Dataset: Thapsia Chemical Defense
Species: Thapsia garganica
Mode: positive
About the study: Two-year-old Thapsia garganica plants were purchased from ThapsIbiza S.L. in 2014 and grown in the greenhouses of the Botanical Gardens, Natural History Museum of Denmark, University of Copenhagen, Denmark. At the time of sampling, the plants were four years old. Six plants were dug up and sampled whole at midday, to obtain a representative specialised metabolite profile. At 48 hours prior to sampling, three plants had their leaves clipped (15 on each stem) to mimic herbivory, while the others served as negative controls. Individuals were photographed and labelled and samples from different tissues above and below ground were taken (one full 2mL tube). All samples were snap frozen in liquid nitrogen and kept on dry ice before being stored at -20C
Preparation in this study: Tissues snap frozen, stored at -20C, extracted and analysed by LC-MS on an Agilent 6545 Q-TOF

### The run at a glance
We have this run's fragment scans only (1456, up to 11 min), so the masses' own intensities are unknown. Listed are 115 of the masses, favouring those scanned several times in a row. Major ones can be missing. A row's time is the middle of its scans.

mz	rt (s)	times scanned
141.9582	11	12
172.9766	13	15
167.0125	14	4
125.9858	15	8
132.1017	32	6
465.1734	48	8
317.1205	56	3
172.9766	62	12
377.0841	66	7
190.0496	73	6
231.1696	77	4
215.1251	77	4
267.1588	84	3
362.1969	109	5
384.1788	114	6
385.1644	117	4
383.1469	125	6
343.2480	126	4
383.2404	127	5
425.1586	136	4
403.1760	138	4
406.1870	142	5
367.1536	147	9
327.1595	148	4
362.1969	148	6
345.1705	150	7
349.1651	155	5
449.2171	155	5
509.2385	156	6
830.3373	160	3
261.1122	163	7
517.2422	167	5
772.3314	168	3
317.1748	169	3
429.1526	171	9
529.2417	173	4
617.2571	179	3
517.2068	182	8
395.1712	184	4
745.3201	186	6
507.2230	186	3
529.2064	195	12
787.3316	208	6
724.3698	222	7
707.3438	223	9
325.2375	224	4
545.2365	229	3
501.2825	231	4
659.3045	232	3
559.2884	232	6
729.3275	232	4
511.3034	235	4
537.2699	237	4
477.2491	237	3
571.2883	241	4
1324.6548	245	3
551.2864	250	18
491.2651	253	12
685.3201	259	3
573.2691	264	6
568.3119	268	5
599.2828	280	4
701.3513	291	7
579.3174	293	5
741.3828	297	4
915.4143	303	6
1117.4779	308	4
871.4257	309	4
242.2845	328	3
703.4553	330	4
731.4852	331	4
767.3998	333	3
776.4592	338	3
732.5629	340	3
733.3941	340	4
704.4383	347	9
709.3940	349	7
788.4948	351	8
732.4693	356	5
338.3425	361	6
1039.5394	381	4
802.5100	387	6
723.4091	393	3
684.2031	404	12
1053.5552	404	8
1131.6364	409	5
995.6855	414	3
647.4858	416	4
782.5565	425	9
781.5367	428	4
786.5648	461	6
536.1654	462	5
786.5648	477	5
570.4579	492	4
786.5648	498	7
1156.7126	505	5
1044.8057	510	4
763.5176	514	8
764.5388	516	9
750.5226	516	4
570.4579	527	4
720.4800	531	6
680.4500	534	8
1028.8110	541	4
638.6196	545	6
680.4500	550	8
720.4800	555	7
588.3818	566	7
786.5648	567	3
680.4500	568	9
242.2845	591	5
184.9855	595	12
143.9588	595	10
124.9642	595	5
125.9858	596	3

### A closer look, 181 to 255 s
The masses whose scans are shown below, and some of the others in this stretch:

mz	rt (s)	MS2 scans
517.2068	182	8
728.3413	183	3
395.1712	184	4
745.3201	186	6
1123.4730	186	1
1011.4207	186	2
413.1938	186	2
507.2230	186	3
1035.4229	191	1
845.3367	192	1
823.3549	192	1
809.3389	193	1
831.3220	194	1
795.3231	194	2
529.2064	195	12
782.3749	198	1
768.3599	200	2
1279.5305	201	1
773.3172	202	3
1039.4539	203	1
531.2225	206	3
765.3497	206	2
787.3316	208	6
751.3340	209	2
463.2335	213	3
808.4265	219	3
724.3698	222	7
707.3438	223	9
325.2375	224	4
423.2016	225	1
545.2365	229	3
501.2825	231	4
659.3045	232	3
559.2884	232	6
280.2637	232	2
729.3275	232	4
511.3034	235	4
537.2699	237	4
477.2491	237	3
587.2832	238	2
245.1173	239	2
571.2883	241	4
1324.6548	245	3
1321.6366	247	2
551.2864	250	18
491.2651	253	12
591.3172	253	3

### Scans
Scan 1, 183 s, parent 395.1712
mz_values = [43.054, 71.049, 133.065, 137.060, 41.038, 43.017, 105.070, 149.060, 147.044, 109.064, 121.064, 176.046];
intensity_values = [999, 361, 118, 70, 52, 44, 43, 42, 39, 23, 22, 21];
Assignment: Likely formula C20H26O8 ([M+H]+, ion C20H27O8+). This scan alone may not settle the call. Confidence 0.80.
Annotated peaks:
  149.060 = C9H9O2+
  137.060 = C8H9O2+
  133.065 = C9H9O+
  105.070 = C8H9+
  71.049 = C4H7O+
  43.054 = C3H7+
  43.017 = C2H3O+
  41.038 = C3H5+

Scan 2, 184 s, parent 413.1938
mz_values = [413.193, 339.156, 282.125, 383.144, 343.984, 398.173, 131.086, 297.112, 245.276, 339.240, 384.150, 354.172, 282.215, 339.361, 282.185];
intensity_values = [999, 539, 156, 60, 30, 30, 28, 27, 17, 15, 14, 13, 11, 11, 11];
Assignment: Best ion formula, uncertain: C22H30NaO6+. This scan alone may not settle the call. Confidence 0.79.
Annotated peaks:
  413.193 = C22H30NaO6+ precursor
  383.144 = C20H24NaO6+ loss of C2H6
  131.086 = C10H11+

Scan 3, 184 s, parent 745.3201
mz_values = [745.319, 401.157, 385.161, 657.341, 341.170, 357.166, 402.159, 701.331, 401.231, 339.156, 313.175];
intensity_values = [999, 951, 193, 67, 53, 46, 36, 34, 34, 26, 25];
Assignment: Ranked ion formulas (unconfirmed): C40H50NaO12+, score 0.09.

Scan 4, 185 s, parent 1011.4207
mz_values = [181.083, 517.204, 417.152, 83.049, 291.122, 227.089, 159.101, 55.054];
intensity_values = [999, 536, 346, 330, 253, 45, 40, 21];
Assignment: Ion formula C50H68NaO20+; adduct and structure open. Confidence 0.95.
Annotated peaks:
  291.122 = C16H19O5+
  227.089 = C9H16NaO5+
  181.083 = C8H14NaO3+
  83.049 = C5H7O+

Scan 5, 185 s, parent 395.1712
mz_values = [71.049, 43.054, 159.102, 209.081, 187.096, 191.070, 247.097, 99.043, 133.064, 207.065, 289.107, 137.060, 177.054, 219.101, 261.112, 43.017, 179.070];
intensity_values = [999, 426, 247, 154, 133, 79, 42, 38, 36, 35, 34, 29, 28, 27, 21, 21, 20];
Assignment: Best ion formula, uncertain: C20H27O8+. Confidence 0.51.
Annotated peaks:
  247.097 = C14H15O4+
  209.081 = C11H13O4+
  191.070 = C11H11O3+
  187.096 = C9H15O4+
  159.102 = C8H15O3+
  71.049 = C4H7O+
  43.054 = C3H7+
Structure candidates for C20H28O9 [M+H-H2O]+, most likely first:
  CCCC(=O)OC(C)C(C)(O)C(=O)OC(C)C(O)c1cc(OC)c2c(c1)OCO2, p=0.18
  something else, p=0.82

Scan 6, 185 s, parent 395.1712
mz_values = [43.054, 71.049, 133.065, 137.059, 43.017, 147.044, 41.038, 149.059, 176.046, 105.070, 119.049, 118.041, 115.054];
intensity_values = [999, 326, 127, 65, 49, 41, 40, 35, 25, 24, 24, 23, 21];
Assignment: Likely formula C20H26O8 ([M+H]+, ion C20H27O8+). This scan alone may not settle the call. Confidence 0.78.
Annotated peaks:
  147.044 = C9H7O2+
  137.059 = C8H9O2+
  133.065 = C9H9O+
  71.049 = C4H7O+
  43.054 = C3H7+
  43.017 = C2H3O+

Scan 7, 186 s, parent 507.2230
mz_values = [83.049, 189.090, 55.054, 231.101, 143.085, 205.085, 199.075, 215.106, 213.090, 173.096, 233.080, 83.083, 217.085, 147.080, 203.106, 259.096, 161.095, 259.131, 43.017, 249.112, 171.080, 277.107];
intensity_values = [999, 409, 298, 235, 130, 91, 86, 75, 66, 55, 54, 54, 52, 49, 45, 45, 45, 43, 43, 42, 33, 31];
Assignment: Best ion formula, uncertain: C26H35O10+. Confidence 0.64.
Annotated peaks:
  259.131 = C16H19O3+
  259.096 = C15H15O4+
  249.112 = C14H17O4+
  233.080 = C13H13O4+
  231.101 = C14H15O3+
  217.085 = C13H13O3+
  215.106 = C14H15O2+
  213.090 = C14H13O2+
  205.085 = C12H13O3+
  203.106 = C13H15O2+
  199.075 = C13H11O2+
  189.090 = C12H13O2+
  173.096 = C12H13O+
  161.095 = C11H13O+
  147.080 = C10H11O+
  143.085 = C11H11+
  83.049 = C5H7O+
  55.054 = C4H7+
  43.017 = C2H3O+

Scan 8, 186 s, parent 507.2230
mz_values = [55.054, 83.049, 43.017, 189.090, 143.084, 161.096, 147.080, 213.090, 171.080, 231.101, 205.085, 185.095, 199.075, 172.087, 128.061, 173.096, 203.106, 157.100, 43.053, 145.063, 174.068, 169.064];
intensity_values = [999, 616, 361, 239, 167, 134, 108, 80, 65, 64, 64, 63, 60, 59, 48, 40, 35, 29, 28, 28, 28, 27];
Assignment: Best ion formula, uncertain: C26H35O10+. Confidence 0.59.
Annotated peaks:
  231.101 = C14H15O3+
  213.090 = C14H13O2+
  205.085 = C12H13O3+
  199.075 = C13H11O2+
  189.090 = C12H13O2+
  185.095 = C13H13O+
  171.080 = C12H11O+
  161.096 = C11H13O+
  147.080 = C10H11O+
  143.084 = C11H11+
  83.049 = C5H7O+
  55.054 = C4H7+
  43.017 = C2H3O+

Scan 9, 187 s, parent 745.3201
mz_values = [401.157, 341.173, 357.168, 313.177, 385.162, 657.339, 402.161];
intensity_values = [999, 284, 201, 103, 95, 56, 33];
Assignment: Ranked ion formulas (unconfirmed): C42H49O12+, score 0.23.

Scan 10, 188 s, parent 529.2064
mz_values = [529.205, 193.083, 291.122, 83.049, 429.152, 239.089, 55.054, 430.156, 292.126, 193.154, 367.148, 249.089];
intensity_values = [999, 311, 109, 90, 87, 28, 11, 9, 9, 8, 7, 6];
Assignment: Likely Neohelmanthicin A, CC=C(C)C(=O)OC(c1cc(OC)c2c(c1)OCO2)C(C)OC(=O)C(C)(O)C(C)OC(=O)C(C)=CC (C26H34O10, [M+Na]+). Confidence 0.73. Likely class: Benzodioxoles.
Annotated peaks:
  529.205 = C26H34NaO10+ precursor
  291.122 = C16H19O5+ (piece *C(C)C(OC(=O)C(C)=CC)c1cc(OC)c2c(c1)OCO2)
  239.089 = C10H16NaO5+
  193.083 = C9H14NaO3+
  83.049 = C5H7O+ (piece *C(=O)C(C)=CC)
Structure candidates for C26H34O10 [M+Na]+, most likely first:
  Neohelmanthicin A, CC=C(C)C(=O)OC(c1cc(OC)c2c(c1)OCO2)C(C)OC(=O)C(C)(O)C(C)OC(=O)C(C)=CC, p=0.73
  CC=C(C)C(=O)OC(c1cc(OC)c2c(c1)OCO2)C(C)OC(=O)C(C)(OC(=O)C(C)=CC)C(C)O, p=0.03
  something else, p=0.24

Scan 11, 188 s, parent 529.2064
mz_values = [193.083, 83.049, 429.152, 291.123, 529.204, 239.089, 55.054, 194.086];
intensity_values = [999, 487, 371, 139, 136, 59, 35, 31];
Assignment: Likely Neohelmanthicin A, CC=C(C)C(=O)OC(c1cc(OC)c2c(c1)OCO2)C(C)OC(=O)C(C)(O)C(C)OC(=O)C(C)=CC (C26H34O10, [M+Na]+). Confidence 0.73. Likely class: Benzodioxoles.
Annotated peaks:
  529.204 = C26H34NaO10+ precursor
  291.123 = C16H19O5+ (piece *C(C)C(OC(=O)C(C)=CC)c1cc(OC)c2c(c1)OCO2)
  239.089 = C10H16NaO5+
  193.083 = C9H14NaO3+
  83.049 = C5H7O+ (piece *C(=O)C(C)=CC)
Structure candidates for C26H34O10 [M+Na]+, most likely first:
  Neohelmanthicin A, CC=C(C)C(=O)OC(c1cc(OC)c2c(c1)OCO2)C(C)OC(=O)C(C)(O)C(C)OC(=O)C(C)=CC, p=0.73
  CC=C(C)C(=O)OC(c1cc(OC)c2c(c1)OCO2)C(C)OC(=O)C(C)(OC(=O)C(C)=CC)C(C)O, p=0.03
  something else, p=0.24

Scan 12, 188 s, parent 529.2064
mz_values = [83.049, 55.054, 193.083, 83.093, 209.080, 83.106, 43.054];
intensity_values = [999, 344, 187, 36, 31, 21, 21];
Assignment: [M+Na]+ of C26H34O10; best candidate, uncertain: Neohelmanthicin A, CC=C(C)C(=O)OC(c1cc(OC)c2c(c1)OCO2)C(C)OC(=O)C(C)(O)C(C)OC(=O)C(C)=CC. Confidence 0.60.
Annotated peaks:
  193.083 = C9H14NaO3+
  83.049 = C5H7O+
  55.054 = C4H7+
Structure candidates for C26H34O10 [M+Na]+, most likely first:
  Neohelmanthicin A, CC=C(C)C(=O)OC(c1cc(OC)c2c(c1)OCO2)C(C)OC(=O)C(C)(O)C(C)OC(=O)C(C)=CC, p=0.60
  something else, p=0.40

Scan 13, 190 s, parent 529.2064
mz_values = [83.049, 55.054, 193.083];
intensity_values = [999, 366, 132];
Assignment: [M+Na]+ of C26H34O10; best candidate, uncertain: Neohelmanthicin A, CC=C(C)C(=O)OC(c1cc(OC)c2c(c1)OCO2)C(C)OC(=O)C(C)(O)C(C)OC(=O)C(C)=CC. Confidence 0.60.
Annotated peaks:
  193.083 = C9H14NaO3+
  83.049 = C5H7O+
  55.054 = C4H7+
Structure candidates for C26H34O10 [M+Na]+, most likely first:
  Neohelmanthicin A, CC=C(C)C(=O)OC(c1cc(OC)c2c(c1)OCO2)C(C)OC(=O)C(C)(O)C(C)OC(=O)C(C)=CC, p=0.60
  something else, p=0.40

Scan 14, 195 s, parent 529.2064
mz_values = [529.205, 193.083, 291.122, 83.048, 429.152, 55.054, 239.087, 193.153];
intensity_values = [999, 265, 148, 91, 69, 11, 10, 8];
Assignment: Likely Neohelmanthicin A, CC=C(C)C(=O)OC(c1cc(OC)c2c(c1)OCO2)C(C)OC(=O)C(C)(O)C(C)OC(=O)C(C)=CC (C26H34O10, [M+Na]+). Confidence 0.73. Likely class: Benzodioxoles.
Annotated peaks:
  529.205 = C26H34NaO10+ precursor
  291.122 = C16H19O5+ (piece *C(C)C(OC(=O)C(C)=CC)c1cc(OC)c2c(c1)OCO2)
  193.083 = C9H14NaO3+
  83.048 = C5H7O+ (piece *C(=O)C(C)=CC)
  55.054 = C4H7+ (piece *C(C)=CC)
Structure candidates for C26H34O10 [M+Na]+, most likely first:
  Neohelmanthicin A, CC=C(C)C(=O)OC(c1cc(OC)c2c(c1)OCO2)C(C)OC(=O)C(C)(O)C(C)OC(=O)C(C)=CC, p=0.73
  CC=C(C)C(=O)OC(c1cc(OC)c2c(c1)OCO2)C(C)OC(=O)C(C)(OC(=O)C(C)=CC)C(C)O, p=0.03
  something else, p=0.24

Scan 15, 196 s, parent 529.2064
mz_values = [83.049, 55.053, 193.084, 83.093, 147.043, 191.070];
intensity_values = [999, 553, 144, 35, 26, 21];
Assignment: [M+Na]+ of C26H34O10; best candidate, uncertain: Neohelmanthicin A, CC=C(C)C(=O)OC(c1cc(OC)c2c(c1)OCO2)C(C)OC(=O)C(C)(O)C(C)OC(=O)C(C)=CC. Confidence 0.60.
Annotated peaks:
  193.084 = C9H14NaO3+
  83.049 = C5H7O+
  55.053 = C4H7+
Structure candidates for C26H34O10 [M+Na]+, most likely first:
  Neohelmanthicin A, CC=C(C)C(=O)OC(c1cc(OC)c2c(c1)OCO2)C(C)OC(=O)C(C)(O)C(C)OC(=O)C(C)=CC, p=0.60
  something else, p=0.40

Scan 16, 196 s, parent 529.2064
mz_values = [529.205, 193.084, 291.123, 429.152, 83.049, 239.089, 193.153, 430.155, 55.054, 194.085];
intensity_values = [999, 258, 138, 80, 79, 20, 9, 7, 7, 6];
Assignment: Likely Neohelmanthicin A, CC=C(C)C(=O)OC(c1cc(OC)c2c(c1)OCO2)C(C)OC(=O)C(C)(O)C(C)OC(=O)C(C)=CC (C26H34O10, [M+Na]+). Confidence 0.73. Likely class: Benzodioxoles.
Annotated peaks:
  529.205 = C26H34NaO10+ precursor
  291.123 = C16H19O5+ (piece *C(C)C(OC(=O)C(C)=CC)c1cc(OC)c2c(c1)OCO2)
  239.089 = C10H16NaO5+
  193.084 = C9H14NaO3+
  83.049 = C5H7O+ (piece *C(=O)C(C)=CC)
Structure candidates for C26H34O10 [M+Na]+, most likely first:
  Neohelmanthicin A, CC=C(C)C(=O)OC(c1cc(OC)c2c(c1)OCO2)C(C)OC(=O)C(C)(O)C(C)OC(=O)C(C)=CC, p=0.73
  CC=C(C)C(=O)OC(c1cc(OC)c2c(c1)OCO2)C(C)OC(=O)C(C)(OC(=O)C(C)=CC)C(C)O, p=0.03
  something else, p=0.24

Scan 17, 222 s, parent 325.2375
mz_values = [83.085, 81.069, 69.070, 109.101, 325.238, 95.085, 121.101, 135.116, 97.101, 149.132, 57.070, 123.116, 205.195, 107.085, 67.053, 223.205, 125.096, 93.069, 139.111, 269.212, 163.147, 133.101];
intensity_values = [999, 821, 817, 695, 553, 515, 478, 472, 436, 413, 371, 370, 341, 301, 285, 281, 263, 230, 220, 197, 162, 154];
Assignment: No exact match. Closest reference: MG 16:1 ([M+H-H2O]+ 311.2581), shifted by +13.9793 (+O -H2). That gives C19H33O4+. Most simply CH2 oxidized to a carbonyl, position undetermined. Treat the relationship as a lead only.
Annotated peaks:
  325.238 = C19H33O4+ precursor
  163.147 = C12H19+
  149.132 = C11H17+
  139.111 = C9H15O+
  135.116 = C10H15+
  125.096 = C8H13O+
  123.116 = C9H15+
  121.101 = C9H13+
  109.101 = C8H13+
  107.085 = C8H11+
  97.101 = C7H13+
  95.085 = C7H11+
  93.069 = C7H9+
  83.085 = C6H11+
  81.069 = C6H9+
  69.070 = C5H9+
  67.053 = C5H7+
  57.070 = C4H9+

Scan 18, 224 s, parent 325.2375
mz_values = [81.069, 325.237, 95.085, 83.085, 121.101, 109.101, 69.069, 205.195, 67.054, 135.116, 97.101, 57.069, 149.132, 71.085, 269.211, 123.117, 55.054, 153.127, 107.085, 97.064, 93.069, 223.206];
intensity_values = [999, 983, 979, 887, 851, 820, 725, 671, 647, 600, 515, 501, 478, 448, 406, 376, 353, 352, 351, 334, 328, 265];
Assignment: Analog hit: MG 16:1 | [M+H-H2O]+ | delta +13.9793 | +O -H2. Ion formula C19H33O4+. Likely change: CH2 oxidized to a carbonyl. The scaffold is a hypothesis.
Annotated peaks:
  325.237 = C19H33O4+ precursor
  153.127 = C10H17O+
  149.132 = C11H17+
  135.116 = C10H15+
  123.117 = C9H15+
  121.101 = C9H13+
  109.101 = C8H13+
  107.085 = C8H11+
  97.101 = C7H13+
  97.064 = C6H9O+
  95.085 = C7H11+
  93.069 = C7H9+
  83.085 = C6H11+
  81.069 = C6H9+
  71.085 = C5H11+
  69.069 = C5H9+
  67.054 = C5H7+
  57.069 = C4H9+
  55.054 = C4H7+

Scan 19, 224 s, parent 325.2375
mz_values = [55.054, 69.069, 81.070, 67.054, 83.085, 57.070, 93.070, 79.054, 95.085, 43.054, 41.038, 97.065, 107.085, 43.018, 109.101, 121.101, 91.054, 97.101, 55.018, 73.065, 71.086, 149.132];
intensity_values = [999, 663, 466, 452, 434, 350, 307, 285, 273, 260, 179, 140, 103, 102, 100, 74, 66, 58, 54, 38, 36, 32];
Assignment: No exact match. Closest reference: Prostaglandin H1, CCCCCC(O)C=CC1C2CC(OO2)C1CCCCCCC(=O)O ([M+H-H2O]+ 337.2373), shifted by -12.0000 (-C). That gives C19H33O4+. The formula is firmer than the structure.
Annotated peaks:
  149.132 = C11H17+
  121.101 = C9H13+
  109.101 = C8H13+
  107.085 = C8H11+
  97.101 = C7H13+
  97.065 = C6H9O+
  95.085 = C7H11+
  93.070 = C7H9+
  91.054 = C7H7+
  83.085 = C6H11+
  81.070 = C6H9+
  79.054 = C6H7+
  73.065 = C4H9O+
  71.086 = C5H11+
  69.069 = C5H9+
  67.054 = C5H7+
  57.070 = C4H9+
  55.054 = C4H7+
  43.054 = C3H7+

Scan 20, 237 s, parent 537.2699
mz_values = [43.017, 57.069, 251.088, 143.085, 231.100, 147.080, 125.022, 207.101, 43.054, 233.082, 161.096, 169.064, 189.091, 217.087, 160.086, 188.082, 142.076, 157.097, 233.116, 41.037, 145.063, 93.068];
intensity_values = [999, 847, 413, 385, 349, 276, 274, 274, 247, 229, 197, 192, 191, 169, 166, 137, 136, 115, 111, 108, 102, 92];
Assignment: Ion formula C28H41O10+; adduct and structure open. Confidence 0.93.
Annotated peaks:
  233.116 = C14H17O3+
  231.100 = C14H15O3+
  217.087 = C13H13O3+
  207.101 = C12H15O3+
  189.091 = C12H13O2+
  188.082 = C12H12O2+•
  169.064 = C12H9O+
  161.096 = C11H13O+
  147.080 = C10H11O+
  145.063 = C10H9O+
  143.085 = C11H11+
  125.022 = C6H5O3+
  93.068 = C7H9+
  57.069 = C4H9+
  43.054 = C3H7+
  43.017 = C2H3O+

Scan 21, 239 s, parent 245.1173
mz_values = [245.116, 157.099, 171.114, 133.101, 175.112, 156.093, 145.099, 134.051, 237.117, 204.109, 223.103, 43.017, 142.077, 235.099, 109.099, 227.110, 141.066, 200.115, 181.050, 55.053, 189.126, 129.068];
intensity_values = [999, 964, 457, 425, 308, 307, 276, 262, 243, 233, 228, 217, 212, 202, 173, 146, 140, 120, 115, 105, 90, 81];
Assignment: Ion formula C15H17O3+; adduct and structure open. This scan alone may not settle the call.

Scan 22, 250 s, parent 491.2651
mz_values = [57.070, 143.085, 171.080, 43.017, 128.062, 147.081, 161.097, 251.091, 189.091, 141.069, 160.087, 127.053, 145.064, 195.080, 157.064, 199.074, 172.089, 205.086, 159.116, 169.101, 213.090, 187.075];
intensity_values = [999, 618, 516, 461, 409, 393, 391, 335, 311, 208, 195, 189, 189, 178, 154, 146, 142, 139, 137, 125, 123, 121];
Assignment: Ion formula C27H39O8+; adduct and structure open. Confidence 0.93.
Annotated peaks:
  251.091 = C13H15O5+
  213.090 = C14H13O2+
  205.086 = C12H13O3+
  199.074 = C13H11O2+
  195.080 = C14H11O+
  189.091 = C12H13O2+
  187.075 = C12H11O2+
  171.080 = C12H11O+
  169.101 = C13H13+
  161.097 = C11H13O+
  160.087 = C11H12O+•
  159.116 = C12H15+
  157.064 = C11H9O+
  147.081 = C10H11O+
  145.064 = C10H9O+
  143.085 = C11H11+
  141.069 = C11H9+
  128.062 = C10H8+•
  127.053 = C10H7+
  57.070 = C4H9+
  43.017 = C2H3O+

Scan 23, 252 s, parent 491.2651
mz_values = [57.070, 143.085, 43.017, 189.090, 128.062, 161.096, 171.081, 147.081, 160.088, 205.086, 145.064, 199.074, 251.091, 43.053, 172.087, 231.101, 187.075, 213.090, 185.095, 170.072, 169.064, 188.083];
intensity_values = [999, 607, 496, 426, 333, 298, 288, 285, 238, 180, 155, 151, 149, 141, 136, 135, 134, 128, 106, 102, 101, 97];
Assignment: Ion formula C27H39O8+; adduct and structure open. Confidence 0.93.
Annotated peaks:
  251.091 = C13H15O5+
  231.101 = C14H15O3+
  213.090 = C14H13O2+
  205.086 = C12H13O3+
  199.074 = C13H11O2+
  189.090 = C12H13O2+
  187.075 = C12H11O2+
  185.095 = C13H13O+
  172.087 = C12H12O+•
  171.081 = C12H11O+
  170.072 = C12H10O+•
  169.064 = C12H9O+
  161.096 = C11H13O+
  160.088 = C11H12O+•
  147.081 = C10H11O+
  145.064 = C10H9O+
  143.085 = C11H11+
  128.062 = C10H8+•
  57.070 = C4H9+
  43.053 = C3H7+
  43.017 = C2H3O+

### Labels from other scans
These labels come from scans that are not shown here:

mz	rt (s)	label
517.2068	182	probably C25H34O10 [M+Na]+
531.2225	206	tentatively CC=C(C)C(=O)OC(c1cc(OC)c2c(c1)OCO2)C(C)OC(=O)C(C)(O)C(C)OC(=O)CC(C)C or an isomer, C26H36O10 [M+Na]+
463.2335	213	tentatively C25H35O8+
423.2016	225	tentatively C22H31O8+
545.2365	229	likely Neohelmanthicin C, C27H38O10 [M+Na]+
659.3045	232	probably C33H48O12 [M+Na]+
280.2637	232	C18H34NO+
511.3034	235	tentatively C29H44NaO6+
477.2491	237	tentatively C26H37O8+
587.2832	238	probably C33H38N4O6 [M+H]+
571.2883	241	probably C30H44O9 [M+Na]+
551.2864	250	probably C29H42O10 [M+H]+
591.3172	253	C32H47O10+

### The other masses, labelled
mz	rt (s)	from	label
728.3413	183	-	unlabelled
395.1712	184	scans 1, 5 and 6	probably C20H26O8 [M+H]+
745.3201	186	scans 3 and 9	unlabelled
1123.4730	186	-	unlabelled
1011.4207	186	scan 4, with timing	probably [2M+Na]+ of the molecule that gives 517.2068 (C25H34O10)
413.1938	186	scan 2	tentatively C22H30NaO6+
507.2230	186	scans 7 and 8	tentatively C26H35O10+
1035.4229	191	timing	probably [2M+Na]+ of the molecule that gives 529.2064 (likely Neohelmanthicin A)
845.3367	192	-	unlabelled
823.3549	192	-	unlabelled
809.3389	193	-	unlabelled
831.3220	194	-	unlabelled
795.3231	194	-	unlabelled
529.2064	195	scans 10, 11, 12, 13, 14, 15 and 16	likely Neohelmanthicin A, C26H34O10 [M+Na]+
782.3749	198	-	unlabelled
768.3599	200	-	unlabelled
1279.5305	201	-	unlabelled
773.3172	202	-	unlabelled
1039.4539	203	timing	probably [2M+Na]+ of the molecule that gives 531.2225 (C26H36O10)
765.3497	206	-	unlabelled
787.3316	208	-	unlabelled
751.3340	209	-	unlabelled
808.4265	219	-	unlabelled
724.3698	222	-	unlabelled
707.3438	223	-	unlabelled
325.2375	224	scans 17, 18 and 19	C19H33O4+
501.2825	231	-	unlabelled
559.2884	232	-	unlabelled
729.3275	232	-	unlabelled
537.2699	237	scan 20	C28H41O10+
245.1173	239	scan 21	probably C15H17O3+
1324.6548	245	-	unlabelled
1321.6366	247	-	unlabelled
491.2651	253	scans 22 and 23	C27H39O8+

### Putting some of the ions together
- At 182 s, 2 masses probably come from one molecule, C25H34O10: 517.2068 [M+Na]+ and 1011.4207 [2M+Na]+.
- At 195 s, 2 masses probably come from one molecule, likely Neohelmanthicin A (C26H34O10): 529.2064 [M+Na]+ and 1035.4229 [2M+Na]+.
- At 206 s, 2 masses probably come from one molecule, tentatively CC=C(C)C(=O)OC(c1cc(OC)c2c(c1)OCO2)C(C)OC(=O)C(C)(O)C(C)OC(=O)CC(C)C or an isomer (C26H36O10): 531.2225 [M+Na]+ and 1039.4539 [2M+Na]+.